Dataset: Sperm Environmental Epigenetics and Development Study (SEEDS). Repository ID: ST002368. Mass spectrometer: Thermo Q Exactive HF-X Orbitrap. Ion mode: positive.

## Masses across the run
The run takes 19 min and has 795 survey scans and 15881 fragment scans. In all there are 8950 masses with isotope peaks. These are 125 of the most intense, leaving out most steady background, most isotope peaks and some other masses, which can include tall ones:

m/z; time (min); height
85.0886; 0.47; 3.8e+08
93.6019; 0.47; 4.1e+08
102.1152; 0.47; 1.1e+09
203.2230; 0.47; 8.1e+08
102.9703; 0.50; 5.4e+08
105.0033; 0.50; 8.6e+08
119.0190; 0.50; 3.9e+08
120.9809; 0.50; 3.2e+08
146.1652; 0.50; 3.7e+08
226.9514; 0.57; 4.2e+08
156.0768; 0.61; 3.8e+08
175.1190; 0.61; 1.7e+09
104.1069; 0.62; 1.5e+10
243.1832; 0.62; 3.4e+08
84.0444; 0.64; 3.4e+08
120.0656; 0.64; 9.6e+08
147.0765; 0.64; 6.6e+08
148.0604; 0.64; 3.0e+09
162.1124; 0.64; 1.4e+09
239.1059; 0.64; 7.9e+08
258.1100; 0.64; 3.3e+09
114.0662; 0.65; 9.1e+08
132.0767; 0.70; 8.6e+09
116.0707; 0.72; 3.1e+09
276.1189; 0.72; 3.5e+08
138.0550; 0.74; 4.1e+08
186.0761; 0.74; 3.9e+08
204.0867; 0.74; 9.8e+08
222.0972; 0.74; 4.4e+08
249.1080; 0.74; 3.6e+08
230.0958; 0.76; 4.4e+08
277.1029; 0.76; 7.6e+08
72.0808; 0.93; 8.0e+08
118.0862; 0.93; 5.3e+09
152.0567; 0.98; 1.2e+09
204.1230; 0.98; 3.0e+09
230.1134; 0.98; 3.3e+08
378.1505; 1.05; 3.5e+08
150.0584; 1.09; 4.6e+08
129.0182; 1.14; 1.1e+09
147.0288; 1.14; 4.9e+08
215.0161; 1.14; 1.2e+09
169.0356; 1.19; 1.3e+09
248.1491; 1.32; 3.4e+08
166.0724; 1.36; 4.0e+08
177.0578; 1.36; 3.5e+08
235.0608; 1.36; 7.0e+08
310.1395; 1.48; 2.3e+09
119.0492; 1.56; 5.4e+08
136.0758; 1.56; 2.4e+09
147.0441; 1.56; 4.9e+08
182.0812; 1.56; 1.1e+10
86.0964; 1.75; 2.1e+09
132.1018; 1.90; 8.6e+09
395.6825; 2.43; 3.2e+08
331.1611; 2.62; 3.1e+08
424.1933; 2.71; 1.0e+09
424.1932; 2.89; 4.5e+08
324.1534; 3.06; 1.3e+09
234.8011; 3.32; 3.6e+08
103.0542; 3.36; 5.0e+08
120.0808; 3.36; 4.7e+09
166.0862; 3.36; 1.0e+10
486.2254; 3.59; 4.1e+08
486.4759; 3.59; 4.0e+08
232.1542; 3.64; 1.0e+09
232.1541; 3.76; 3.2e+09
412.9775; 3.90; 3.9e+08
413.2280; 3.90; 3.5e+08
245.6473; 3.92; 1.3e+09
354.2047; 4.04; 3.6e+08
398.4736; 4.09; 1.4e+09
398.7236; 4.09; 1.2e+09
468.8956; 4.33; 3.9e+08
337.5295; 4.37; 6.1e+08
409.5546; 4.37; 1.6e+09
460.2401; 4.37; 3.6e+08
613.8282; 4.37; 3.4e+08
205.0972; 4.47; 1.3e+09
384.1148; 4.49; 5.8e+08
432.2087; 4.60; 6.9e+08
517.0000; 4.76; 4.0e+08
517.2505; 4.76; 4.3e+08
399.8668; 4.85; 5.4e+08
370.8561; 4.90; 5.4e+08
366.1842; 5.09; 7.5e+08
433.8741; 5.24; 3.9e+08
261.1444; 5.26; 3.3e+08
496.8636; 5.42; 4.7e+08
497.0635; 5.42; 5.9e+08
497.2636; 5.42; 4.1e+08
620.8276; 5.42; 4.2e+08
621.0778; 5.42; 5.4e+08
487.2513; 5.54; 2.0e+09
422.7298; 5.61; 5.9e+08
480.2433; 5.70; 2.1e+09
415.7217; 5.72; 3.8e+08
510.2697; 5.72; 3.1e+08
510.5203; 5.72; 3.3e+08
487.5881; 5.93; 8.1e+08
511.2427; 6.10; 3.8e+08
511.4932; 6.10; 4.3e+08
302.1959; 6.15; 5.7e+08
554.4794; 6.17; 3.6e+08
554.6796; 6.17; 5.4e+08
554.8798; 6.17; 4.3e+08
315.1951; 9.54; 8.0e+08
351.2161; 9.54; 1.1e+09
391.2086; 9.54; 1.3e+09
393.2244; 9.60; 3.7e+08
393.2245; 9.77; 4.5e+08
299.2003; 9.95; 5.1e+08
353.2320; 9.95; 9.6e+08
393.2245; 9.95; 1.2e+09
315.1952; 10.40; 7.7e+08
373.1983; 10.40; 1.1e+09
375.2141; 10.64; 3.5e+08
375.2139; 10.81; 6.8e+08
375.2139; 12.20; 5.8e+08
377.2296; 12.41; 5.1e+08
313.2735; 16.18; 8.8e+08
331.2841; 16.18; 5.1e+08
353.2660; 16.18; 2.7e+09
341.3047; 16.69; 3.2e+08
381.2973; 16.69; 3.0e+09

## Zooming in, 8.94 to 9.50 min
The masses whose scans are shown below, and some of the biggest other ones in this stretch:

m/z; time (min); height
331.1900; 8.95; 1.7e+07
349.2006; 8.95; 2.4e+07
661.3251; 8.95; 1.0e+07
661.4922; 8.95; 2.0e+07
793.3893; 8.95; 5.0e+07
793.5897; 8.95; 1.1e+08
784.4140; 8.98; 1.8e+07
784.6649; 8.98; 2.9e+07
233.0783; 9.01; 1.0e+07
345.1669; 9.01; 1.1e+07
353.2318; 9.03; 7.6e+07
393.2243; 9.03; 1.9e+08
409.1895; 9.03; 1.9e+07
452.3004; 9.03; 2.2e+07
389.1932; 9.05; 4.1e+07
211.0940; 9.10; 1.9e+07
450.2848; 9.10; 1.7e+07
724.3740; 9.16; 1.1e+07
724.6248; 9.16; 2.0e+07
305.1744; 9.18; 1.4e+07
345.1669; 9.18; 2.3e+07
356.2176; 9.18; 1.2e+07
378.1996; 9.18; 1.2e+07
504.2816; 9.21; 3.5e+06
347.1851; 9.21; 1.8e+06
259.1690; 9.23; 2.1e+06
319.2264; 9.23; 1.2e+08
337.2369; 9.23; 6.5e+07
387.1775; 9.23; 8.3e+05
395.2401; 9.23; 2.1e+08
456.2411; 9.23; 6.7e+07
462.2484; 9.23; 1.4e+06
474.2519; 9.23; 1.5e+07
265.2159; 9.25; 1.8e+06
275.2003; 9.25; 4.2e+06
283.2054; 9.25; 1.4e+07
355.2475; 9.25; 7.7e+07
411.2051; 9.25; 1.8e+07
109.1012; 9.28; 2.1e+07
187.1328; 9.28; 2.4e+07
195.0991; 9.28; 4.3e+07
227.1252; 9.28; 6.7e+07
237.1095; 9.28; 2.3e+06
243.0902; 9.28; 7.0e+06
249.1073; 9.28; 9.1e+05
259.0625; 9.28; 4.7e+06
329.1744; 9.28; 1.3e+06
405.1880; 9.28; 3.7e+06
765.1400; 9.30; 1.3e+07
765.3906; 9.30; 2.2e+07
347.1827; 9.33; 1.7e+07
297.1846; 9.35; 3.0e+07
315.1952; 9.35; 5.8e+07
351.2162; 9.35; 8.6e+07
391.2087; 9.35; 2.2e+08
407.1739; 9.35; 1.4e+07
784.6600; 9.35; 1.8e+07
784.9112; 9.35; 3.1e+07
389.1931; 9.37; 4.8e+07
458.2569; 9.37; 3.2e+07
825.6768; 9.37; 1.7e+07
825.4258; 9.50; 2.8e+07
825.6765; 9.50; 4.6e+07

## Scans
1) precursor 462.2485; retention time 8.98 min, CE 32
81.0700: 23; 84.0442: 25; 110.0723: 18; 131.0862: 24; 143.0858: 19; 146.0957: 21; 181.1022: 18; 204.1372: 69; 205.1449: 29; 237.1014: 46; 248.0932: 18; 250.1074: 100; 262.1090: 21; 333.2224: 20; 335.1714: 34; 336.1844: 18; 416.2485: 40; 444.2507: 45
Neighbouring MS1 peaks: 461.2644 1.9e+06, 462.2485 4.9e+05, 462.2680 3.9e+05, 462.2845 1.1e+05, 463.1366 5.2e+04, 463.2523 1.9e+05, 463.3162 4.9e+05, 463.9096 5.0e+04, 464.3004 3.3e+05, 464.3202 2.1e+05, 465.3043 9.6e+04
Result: Low-mass fragments fit 143.0858 C11H11+, 131.0862 C10H11+, 84.0442 C4H6NO+, 81.0700 C6H9+. Commonly read as 84.0442 (glutamate or glutamine fragment), though other structures fit. The spectrum may be mixed.

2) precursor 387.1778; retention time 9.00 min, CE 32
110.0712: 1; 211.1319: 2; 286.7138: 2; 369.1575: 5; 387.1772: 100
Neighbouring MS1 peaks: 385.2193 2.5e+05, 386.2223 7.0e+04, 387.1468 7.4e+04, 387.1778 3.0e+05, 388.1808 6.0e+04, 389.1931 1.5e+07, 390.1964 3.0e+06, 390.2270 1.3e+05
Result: Best ion formula, uncertain: C20H28NaO6+.

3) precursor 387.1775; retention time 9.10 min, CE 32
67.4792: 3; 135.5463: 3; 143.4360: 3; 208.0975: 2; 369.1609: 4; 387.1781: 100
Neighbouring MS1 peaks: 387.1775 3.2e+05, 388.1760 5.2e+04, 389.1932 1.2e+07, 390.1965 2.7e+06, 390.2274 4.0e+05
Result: Best ion formula, uncertain: C20H28NaO6+. Another ion of the same compound would help confirm this.

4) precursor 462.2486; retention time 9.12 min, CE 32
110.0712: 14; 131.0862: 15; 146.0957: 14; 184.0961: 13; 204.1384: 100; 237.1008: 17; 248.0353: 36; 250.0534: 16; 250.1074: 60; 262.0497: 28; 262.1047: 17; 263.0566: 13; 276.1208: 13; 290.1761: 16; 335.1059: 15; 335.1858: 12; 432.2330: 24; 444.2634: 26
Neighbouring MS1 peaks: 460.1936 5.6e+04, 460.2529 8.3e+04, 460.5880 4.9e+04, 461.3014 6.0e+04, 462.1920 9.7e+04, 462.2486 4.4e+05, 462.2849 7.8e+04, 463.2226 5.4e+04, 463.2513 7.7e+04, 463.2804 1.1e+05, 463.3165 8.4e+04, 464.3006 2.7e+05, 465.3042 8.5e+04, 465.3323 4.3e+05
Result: Best ion formula, uncertain: C25H36NO7+. Another ion of the same compound would help confirm this.
Annotated peaks: 335.1858 C19H27O5+; 290.1761 C17H24NO3+; 250.1074 C13H16NO4+; 204.1384 C13H18NO+; 184.0961 C9H14NO3+; 146.0957 C10H12N+; 131.0862 C10H11+

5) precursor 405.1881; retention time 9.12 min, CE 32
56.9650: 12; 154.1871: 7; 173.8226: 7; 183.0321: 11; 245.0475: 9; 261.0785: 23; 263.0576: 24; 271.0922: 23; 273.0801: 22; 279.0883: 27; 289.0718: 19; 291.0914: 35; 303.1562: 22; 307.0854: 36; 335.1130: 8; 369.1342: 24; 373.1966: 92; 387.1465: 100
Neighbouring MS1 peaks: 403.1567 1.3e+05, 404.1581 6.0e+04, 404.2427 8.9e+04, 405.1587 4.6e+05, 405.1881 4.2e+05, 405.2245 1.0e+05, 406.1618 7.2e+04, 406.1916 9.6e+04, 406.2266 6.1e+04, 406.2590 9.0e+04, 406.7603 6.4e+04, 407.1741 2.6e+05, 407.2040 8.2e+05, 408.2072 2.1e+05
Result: Best ion formula, uncertain: C20H30NaO7+. A better scan would help confirm this. The spectrum may be mixed.

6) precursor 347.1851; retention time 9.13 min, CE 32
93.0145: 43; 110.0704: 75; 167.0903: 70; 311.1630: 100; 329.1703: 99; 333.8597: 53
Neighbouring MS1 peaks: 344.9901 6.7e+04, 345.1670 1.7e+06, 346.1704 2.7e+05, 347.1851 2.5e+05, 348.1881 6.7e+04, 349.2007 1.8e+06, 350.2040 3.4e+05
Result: Best ion formula, uncertain: C20H27O5+.

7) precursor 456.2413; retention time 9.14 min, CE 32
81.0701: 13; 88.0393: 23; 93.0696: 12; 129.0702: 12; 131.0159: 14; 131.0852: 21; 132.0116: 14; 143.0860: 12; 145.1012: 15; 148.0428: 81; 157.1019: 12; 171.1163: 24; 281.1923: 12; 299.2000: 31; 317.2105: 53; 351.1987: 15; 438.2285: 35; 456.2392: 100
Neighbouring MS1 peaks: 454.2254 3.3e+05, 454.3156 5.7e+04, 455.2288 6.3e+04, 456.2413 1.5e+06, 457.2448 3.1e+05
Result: The ion is C23H38NO6S+.
Annotated peaks: 456.2392 C23H38NO6S+ precursor; 351.1987 C20H31O3S+; 317.2105 C20H29O3+; 299.2000 C20H27O2+; 171.1163 C13H15+; 157.1019 C12H13+; 148.0428 C5H10NO2S+; 145.1012 C11H13+; 143.0860 C11H11+; 132.0116 C4H6NO2S+; 131.0852 C10H11+; 131.0159 C5H7O2S+; 129.0702 C10H9+; 93.0696 C7H9+; 88.0393 C3H6NO2+; 81.0701 C6H9+

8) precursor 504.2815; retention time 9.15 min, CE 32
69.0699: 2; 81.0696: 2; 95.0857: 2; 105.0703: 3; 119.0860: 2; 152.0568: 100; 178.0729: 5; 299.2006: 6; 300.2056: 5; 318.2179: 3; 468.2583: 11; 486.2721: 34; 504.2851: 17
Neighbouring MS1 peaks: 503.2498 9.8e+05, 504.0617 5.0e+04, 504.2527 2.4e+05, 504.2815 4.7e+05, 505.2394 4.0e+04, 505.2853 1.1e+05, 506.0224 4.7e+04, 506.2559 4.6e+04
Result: C25H38N5O6+; most likely C25H37N5O6 as [M+H]+. No structure assigned. Likely class: Fatty Acyls.
Candidates for C25H37N5O6 [M+H]+, with the chance of each: 0.14 O=C(CCCCCCC1C(=O)CC(O)C1C=CC(O)CCCCCO)Nc1nc2[nH]cnc2c(=O)[nH]1 (in silico); 0.86 not listed
Annotated peaks: 504.2851 C25H38N5O6+ precursor; 486.2721 C25H36N5O5+ loss of H2O; 299.2006 C20H27O2+; 178.0729 C7H8N5O+; 152.0568 C5H6N5O+

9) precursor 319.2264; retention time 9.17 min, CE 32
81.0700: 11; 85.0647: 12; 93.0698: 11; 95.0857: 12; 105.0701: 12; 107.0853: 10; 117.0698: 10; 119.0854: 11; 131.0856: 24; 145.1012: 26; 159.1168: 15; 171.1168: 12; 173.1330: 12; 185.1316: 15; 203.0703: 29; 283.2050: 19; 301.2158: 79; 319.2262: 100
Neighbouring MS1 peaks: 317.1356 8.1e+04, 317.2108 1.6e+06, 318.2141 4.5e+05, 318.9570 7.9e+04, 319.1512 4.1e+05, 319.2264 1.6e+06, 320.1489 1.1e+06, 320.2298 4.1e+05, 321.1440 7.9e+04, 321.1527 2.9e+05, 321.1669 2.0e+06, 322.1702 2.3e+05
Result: The ion is C20H31O3+.
Annotated peaks: 319.2262 C20H31O3+ precursor; 301.2158 C20H29O2+ loss of H2O; 283.2050 C20H27O+ loss of 2 H2O; 185.1316 C14H17+; 173.1330 C13H17+; 171.1168 C13H15+; 159.1168 C12H15+; 145.1012 C11H13+; 131.0856 C10H11+; 119.0854 C9H11+; 117.0698 C9H9+; 107.0853 C8H11+; 105.0701 C8H9+; 95.0857 C7H11+; 93.0698 C7H9+; 85.0647 C5H9O+; 81.0700 C6H9+

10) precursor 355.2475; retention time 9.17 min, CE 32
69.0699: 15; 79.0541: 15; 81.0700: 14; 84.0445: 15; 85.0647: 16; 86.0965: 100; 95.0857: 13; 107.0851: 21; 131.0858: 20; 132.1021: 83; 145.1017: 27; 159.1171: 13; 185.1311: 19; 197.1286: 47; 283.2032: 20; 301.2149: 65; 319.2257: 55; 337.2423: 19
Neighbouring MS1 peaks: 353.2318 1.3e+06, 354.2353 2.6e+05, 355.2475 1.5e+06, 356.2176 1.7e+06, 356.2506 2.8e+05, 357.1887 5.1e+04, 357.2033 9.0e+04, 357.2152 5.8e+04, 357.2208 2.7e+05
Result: Precursor loses 2 H2O to 319.2257, 3 H2O to 301.2149. Low-mass fragments fit 159.1171 C12H15+, 145.1017 C11H13+, 132.1021 C6H14NO2+, 131.0858 C10H11+, 107.0851 C8H11+, 95.0857 C7H11+, 86.0965 C5H12N+, 85.0647 C5H9O+, 84.0445 C4H6NO+, 81.0700 C6H9+, 79.0541 C6H7+, 69.0699 C5H9+. Commonly read as 86.0965 (leucine or isoleucine immonium), though other structures fit.

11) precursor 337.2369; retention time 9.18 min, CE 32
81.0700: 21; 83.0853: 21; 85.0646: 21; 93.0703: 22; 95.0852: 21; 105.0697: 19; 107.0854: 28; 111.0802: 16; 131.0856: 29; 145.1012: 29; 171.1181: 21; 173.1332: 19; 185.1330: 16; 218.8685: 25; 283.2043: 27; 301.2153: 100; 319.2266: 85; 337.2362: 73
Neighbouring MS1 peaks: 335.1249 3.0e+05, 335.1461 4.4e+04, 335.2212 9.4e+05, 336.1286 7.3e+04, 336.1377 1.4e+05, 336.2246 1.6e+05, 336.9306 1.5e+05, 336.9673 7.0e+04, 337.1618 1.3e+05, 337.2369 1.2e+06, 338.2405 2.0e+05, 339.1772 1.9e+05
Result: Formula only (level 4): ion C20H33O4+; adduct uncertain.
Annotated peaks: 337.2362 C20H33O4+ precursor; 319.2266 C20H31O3+ loss of H2O; 301.2153 C20H29O2+ loss of 2 H2O; 185.1330 C14H17+; 173.1332 C13H17+; 145.1012 C11H13+; 131.0856 C10H11+; 111.0802 C7H11O+; 107.0854 C8H11+; 105.0697 C8H9+; 95.0852 C7H11+; 93.0703 C7H9+; 85.0646 C5H9O+; 83.0853 C6H11+; 81.0700 C6H9+

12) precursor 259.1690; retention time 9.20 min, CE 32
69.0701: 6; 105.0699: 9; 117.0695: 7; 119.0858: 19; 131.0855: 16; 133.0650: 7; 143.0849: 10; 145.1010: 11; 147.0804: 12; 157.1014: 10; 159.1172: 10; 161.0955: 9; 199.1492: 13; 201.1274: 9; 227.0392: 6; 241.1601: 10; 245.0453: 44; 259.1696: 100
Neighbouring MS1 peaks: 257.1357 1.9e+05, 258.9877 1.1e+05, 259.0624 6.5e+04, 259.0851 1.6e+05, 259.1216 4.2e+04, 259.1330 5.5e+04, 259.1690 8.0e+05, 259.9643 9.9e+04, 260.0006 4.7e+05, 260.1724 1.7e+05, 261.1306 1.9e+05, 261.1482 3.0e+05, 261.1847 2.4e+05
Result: The ion is C17H23O2+.
Annotated peaks: 259.1696 C17H23O2+ precursor; 201.1274 C14H17O+ loss of C3H6O; 199.1492 C15H19+ loss of C2H4O2; 161.0955 C11H13O+ loss of C6H10O; 159.1172 C12H15+; 157.1014 C12H13+; 147.0804 C10H11O+; 145.1010 C11H13+; 143.0849 C11H11+; 133.0650 C9H9O+; 131.0855 C10H11+; 119.0858 C9H11+; 117.0695 C9H9+; 105.0699 C8H9+; 69.0701 C5H9+

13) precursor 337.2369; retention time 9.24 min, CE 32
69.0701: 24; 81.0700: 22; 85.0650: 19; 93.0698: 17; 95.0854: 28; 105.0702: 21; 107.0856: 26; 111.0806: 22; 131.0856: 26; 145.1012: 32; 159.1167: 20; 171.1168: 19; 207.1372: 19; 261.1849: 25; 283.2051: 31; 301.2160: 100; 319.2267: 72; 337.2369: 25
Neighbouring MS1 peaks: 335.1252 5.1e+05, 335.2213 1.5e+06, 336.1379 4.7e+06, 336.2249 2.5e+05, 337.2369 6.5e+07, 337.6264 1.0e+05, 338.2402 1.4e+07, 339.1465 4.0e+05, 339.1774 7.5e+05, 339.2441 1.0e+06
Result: The ion is C20H33O4+.
Annotated peaks: 337.2369 C20H33O4+ precursor; 319.2267 C20H31O3+ loss of H2O; 301.2160 C20H29O2+ loss of 2 H2O; 283.2051 C20H27O+ loss of 3 H2O; 261.1849 C17H25O2+ loss of C3H8O2; 207.1372 C13H19O2+; 171.1168 C13H15+; 159.1167 C12H15+; 145.1012 C11H13+; 131.0856 C10H11+; 111.0806 C7H11O+; 107.0856 C8H11+; 105.0702 C8H9+; 95.0854 C7H11+; 93.0698 C7H9+; 85.0650 C5H9O+; 81.0700 C6H9+; 69.0701 C5H9+

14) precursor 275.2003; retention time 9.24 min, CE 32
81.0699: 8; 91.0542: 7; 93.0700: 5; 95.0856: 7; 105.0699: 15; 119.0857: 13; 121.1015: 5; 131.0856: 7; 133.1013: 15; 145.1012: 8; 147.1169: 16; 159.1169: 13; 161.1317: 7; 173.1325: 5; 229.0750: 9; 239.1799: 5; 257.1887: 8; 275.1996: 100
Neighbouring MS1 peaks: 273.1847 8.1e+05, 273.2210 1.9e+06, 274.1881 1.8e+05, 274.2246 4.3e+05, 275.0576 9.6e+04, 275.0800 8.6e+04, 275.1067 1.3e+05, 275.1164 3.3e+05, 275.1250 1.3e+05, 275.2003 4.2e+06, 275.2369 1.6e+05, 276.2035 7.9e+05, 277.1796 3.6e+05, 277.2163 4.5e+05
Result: The ion is C18H27O2+. Likely class: Fatty Acyls.
Annotated peaks: 275.1996 C18H27O2+ precursor; 239.1799 C18H23+ loss of 2 H2O; 173.1325 C13H17+; 161.1317 C12H17+; 159.1169 C12H15+; 147.1169 C11H15+; 145.1012 C11H13+; 133.1013 C10H13+; 131.0856 C10H11+; 121.1015 C9H13+; 119.0857 C9H11+; 105.0699 C8H9+; 95.0856 C7H11+; 93.0700 C7H9+; 91.0542 C7H7+; 81.0699 C6H9+

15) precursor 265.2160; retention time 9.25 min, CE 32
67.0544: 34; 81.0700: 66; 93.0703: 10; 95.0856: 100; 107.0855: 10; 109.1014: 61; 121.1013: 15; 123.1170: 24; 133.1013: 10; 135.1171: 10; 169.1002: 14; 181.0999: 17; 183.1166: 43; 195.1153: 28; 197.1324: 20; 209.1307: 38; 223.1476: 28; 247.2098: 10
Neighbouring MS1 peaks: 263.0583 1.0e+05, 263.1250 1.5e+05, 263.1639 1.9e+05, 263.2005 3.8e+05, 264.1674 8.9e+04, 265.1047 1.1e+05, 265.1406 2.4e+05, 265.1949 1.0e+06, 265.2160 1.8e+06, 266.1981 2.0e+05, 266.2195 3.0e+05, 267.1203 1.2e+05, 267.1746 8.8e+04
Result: The ion is C17H29O2+.
Annotated peaks: 135.1171 C10H15+; 133.1013 C10H13+; 123.1170 C9H15+; 121.1013 C9H13+; 109.1014 C8H13+; 107.0855 C8H11+; 95.0856 C7H11+; 93.0703 C7H9+; 81.0700 C6H9+; 67.0544 C5H7+

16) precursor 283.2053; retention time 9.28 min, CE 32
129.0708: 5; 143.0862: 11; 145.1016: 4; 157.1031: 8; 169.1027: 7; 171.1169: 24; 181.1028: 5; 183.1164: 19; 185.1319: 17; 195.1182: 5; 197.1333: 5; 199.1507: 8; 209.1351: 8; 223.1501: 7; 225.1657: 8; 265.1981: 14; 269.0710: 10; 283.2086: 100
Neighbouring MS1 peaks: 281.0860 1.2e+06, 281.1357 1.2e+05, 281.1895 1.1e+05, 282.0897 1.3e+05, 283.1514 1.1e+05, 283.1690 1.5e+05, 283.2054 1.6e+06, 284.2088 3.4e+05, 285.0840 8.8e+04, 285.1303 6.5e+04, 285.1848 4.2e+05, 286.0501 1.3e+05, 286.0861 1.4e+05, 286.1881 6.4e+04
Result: Elutes with scan 9, whose fragments include this mass, so it may be a piece formed before the scan. Going by this scan only: Tentative formulas, best first: C20H27O+, score 0.94. Assuming C20H27O+: fragments: 197.1333 C15H17+, 185.1319 C14H17+, 183.1164 C14H15+, 171.1169 C13H15+, 145.1016 C11H13+, 143.0862 C11H11+, 129.0708 C10H9+.

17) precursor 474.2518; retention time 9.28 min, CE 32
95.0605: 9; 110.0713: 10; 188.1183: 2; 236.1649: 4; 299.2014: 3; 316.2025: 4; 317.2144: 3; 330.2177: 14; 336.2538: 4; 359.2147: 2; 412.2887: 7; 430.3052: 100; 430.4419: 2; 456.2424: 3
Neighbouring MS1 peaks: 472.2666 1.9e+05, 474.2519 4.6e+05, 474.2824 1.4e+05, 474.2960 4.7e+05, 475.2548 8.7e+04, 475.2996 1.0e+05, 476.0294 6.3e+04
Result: The ion is C23H40NO7S+. A better scan would help confirm this. Some main peaks are unassigned, so the spectrum may be mixed. The spectrum may be mixed.

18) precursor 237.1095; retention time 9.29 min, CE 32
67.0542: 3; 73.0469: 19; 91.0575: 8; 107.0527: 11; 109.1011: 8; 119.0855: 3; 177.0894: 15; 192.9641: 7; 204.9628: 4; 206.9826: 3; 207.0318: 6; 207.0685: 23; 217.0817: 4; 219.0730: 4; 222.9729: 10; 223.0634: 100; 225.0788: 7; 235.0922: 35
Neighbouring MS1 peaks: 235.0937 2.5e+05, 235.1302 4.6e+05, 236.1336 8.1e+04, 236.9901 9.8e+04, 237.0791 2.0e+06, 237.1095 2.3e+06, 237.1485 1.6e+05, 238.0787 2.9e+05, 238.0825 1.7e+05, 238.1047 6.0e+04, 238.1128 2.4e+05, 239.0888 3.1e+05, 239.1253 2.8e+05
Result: Likely siloxane background ion. The spectrum may be mixed.

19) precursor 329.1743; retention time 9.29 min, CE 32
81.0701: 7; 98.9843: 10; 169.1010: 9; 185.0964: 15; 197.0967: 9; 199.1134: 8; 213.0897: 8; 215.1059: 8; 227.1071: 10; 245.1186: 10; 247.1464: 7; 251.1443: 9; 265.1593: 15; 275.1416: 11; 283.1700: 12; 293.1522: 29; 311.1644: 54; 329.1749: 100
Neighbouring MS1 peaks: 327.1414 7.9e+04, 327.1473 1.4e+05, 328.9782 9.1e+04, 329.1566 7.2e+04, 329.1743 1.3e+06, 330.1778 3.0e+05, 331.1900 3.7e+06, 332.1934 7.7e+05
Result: The ion is C20H25O4+.
Annotated peaks: 329.1749 C20H25O4+ precursor; 311.1644 C20H23O3+ loss of H2O; 283.1700 C19H23O2+ loss of CH2O2; 265.1593 C19H21O+ loss of CH2O2 + H2O; 227.1071 C15H15O2+; 215.1059 C14H15O2+; 197.0967 C14H13O+; 185.0964 C13H13O+; 169.1010 C13H13+; 81.0701 C6H9+

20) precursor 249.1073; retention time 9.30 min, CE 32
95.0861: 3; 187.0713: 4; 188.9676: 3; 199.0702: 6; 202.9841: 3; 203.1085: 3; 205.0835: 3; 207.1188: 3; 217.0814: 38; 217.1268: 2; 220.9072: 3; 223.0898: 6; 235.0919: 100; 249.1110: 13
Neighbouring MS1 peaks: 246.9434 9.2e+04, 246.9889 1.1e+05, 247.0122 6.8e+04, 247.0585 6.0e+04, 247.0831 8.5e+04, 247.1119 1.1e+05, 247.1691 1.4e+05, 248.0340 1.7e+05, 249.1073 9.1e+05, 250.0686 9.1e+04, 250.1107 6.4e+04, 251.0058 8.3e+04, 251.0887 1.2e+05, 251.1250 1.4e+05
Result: Best ion formula, uncertain: C8H14N6NaO2+. Another ion of the same compound would help confirm this.
Annotated peaks: 235.0919 C7H12N6NaO2+ loss of CH2; 217.0814 C7H10N6NaO+ loss of CH4O

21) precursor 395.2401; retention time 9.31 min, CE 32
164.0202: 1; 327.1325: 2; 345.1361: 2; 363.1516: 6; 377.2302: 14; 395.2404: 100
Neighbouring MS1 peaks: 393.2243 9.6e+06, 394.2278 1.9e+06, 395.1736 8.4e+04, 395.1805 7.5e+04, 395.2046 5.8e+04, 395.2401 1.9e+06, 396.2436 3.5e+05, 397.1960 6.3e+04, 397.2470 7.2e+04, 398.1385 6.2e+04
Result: Best ion formula, uncertain: C20H36NaO6+.
Annotated peaks: 395.2404 C20H36NaO6+ precursor; 377.2302 C20H34NaO5+ loss of H2O

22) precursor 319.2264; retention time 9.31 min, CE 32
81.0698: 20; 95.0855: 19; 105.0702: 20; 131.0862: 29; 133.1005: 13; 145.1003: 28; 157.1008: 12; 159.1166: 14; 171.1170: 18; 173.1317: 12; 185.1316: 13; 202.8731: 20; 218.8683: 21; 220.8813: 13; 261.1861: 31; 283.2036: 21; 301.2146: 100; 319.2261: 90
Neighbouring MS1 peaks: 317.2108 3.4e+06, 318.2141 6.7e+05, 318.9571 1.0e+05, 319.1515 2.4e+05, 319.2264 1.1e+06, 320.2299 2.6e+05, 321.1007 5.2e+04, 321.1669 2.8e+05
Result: Appears at about the same time as scan 11, which has this ion among its fragments, so it may be a piece broken off in the ion source. Without that clue: The ion is C20H31O3+.
Annotated peaks: 319.2261 C20H31O3+ precursor; 185.1316 C14H17+; 173.1317 C13H17+; 171.1170 C13H15+; 159.1166 C12H15+; 157.1008 C12H13+; 145.1003 C11H13+; 133.1005 C10H13+; 131.0862 C10H11+; 105.0702 C8H9+; 95.0855 C7H11+; 81.0698 C6H9+

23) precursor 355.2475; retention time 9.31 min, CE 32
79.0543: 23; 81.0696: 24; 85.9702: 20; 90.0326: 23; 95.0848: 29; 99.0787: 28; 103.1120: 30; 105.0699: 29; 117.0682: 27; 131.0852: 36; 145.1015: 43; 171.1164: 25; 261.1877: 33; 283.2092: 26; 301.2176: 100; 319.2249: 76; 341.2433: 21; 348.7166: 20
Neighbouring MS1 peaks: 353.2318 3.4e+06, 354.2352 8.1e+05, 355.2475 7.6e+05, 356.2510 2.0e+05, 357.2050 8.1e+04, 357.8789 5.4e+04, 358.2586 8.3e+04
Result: The ion is C20H35O5+.

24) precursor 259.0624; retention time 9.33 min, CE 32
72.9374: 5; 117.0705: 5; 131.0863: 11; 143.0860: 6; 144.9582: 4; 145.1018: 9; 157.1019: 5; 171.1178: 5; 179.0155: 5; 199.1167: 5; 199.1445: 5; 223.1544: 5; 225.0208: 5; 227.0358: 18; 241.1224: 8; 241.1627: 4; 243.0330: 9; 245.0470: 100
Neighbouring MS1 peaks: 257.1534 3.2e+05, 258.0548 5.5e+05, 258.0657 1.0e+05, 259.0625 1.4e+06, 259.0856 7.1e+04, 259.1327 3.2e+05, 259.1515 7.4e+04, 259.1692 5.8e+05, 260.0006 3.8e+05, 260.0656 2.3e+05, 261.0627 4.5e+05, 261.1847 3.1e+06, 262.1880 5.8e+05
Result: Precursor loses CH4O to 227.0358. Low-mass fragments fit 143.0860 C11H11+, 117.0705 C9H9+.

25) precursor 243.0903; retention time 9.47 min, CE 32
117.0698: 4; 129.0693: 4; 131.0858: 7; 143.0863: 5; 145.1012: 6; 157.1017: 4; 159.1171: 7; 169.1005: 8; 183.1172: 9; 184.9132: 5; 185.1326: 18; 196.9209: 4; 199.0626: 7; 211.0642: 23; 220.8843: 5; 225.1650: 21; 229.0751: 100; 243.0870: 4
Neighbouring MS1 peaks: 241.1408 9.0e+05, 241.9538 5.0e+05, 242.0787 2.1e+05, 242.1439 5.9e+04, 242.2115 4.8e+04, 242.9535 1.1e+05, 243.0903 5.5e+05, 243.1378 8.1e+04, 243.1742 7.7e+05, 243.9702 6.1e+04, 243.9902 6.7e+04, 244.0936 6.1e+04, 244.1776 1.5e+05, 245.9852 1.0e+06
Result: Likely metal adduct ion. A better scan would help confirm this. The spectrum may be mixed.

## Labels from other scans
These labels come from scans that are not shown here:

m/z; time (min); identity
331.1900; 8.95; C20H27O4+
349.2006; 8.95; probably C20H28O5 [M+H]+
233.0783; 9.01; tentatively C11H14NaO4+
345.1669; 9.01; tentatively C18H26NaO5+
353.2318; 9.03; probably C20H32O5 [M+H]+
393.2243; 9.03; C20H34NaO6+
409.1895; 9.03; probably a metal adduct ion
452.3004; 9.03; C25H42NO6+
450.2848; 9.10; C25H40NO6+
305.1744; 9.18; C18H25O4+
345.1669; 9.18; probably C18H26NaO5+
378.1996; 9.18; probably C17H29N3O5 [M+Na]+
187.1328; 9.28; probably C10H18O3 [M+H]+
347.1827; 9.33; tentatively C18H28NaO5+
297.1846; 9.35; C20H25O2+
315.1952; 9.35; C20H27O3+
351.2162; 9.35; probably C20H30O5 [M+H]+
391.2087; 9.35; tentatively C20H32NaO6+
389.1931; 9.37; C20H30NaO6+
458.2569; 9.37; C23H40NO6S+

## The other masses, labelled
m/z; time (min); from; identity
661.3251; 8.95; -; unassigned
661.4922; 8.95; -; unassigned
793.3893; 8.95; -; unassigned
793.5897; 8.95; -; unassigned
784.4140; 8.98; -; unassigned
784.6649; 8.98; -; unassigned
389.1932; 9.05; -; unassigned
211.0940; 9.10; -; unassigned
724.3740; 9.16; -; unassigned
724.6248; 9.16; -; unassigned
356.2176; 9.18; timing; probably [M+H]+ of the molecule that gives 378.1996 (C17H29N3O5)
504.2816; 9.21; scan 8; probably C25H37N5O6 [M+H]+
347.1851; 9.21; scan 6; tentatively C20H27O5+
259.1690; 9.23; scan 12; C17H23O2+
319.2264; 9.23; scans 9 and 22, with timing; probably [M+H-2H2O]+ of the molecule that gives 355.2475 (C20H34O5)
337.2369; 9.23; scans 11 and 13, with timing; probably [M+H-H2O]+ of the molecule that gives 355.2475 (C20H34O5)
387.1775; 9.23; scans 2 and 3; tentatively C20H28NaO6+
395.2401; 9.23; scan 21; tentatively C20H36NaO6+
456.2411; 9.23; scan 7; C23H38NO6S+
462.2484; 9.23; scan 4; tentatively C25H36NO7+
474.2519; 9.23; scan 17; probably C23H40NO7S+ (the spectrum may be mixed)
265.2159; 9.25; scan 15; C17H29O2+
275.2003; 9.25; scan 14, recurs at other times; C18H27O2+ (perhaps background, or a peak's tail)
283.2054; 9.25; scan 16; unassigned
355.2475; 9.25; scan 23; probably C20H35O5+, which with 337.2369 and 319.2264 fits [M+H]+ of C20H34O5
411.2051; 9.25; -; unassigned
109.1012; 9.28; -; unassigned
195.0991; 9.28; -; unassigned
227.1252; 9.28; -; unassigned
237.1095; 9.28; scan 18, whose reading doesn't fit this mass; unassigned
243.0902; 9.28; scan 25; probably a metal adduct ion
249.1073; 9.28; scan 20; tentatively C8H14N6NaO2+
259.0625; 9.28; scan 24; unassigned
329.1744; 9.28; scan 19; C20H25O4+
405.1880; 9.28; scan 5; tentatively C20H30NaO7+ (the spectrum may be mixed)
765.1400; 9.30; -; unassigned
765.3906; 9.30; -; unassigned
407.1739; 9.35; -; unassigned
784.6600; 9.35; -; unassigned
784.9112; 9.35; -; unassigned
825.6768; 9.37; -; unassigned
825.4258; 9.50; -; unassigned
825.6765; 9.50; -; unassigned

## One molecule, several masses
- At 9.18 min, 2 masses probably come from one molecule, C17H29N3O5: 378.1996 [M+Na]+ and 356.2176 [M+H]+.
- At 9.25 min, 3 masses probably come from one molecule, C20H34O5: 355.2475 [M+H]+, 337.2369 [M+H-H2O]+ and 319.2264 [M+H-2H2O]+.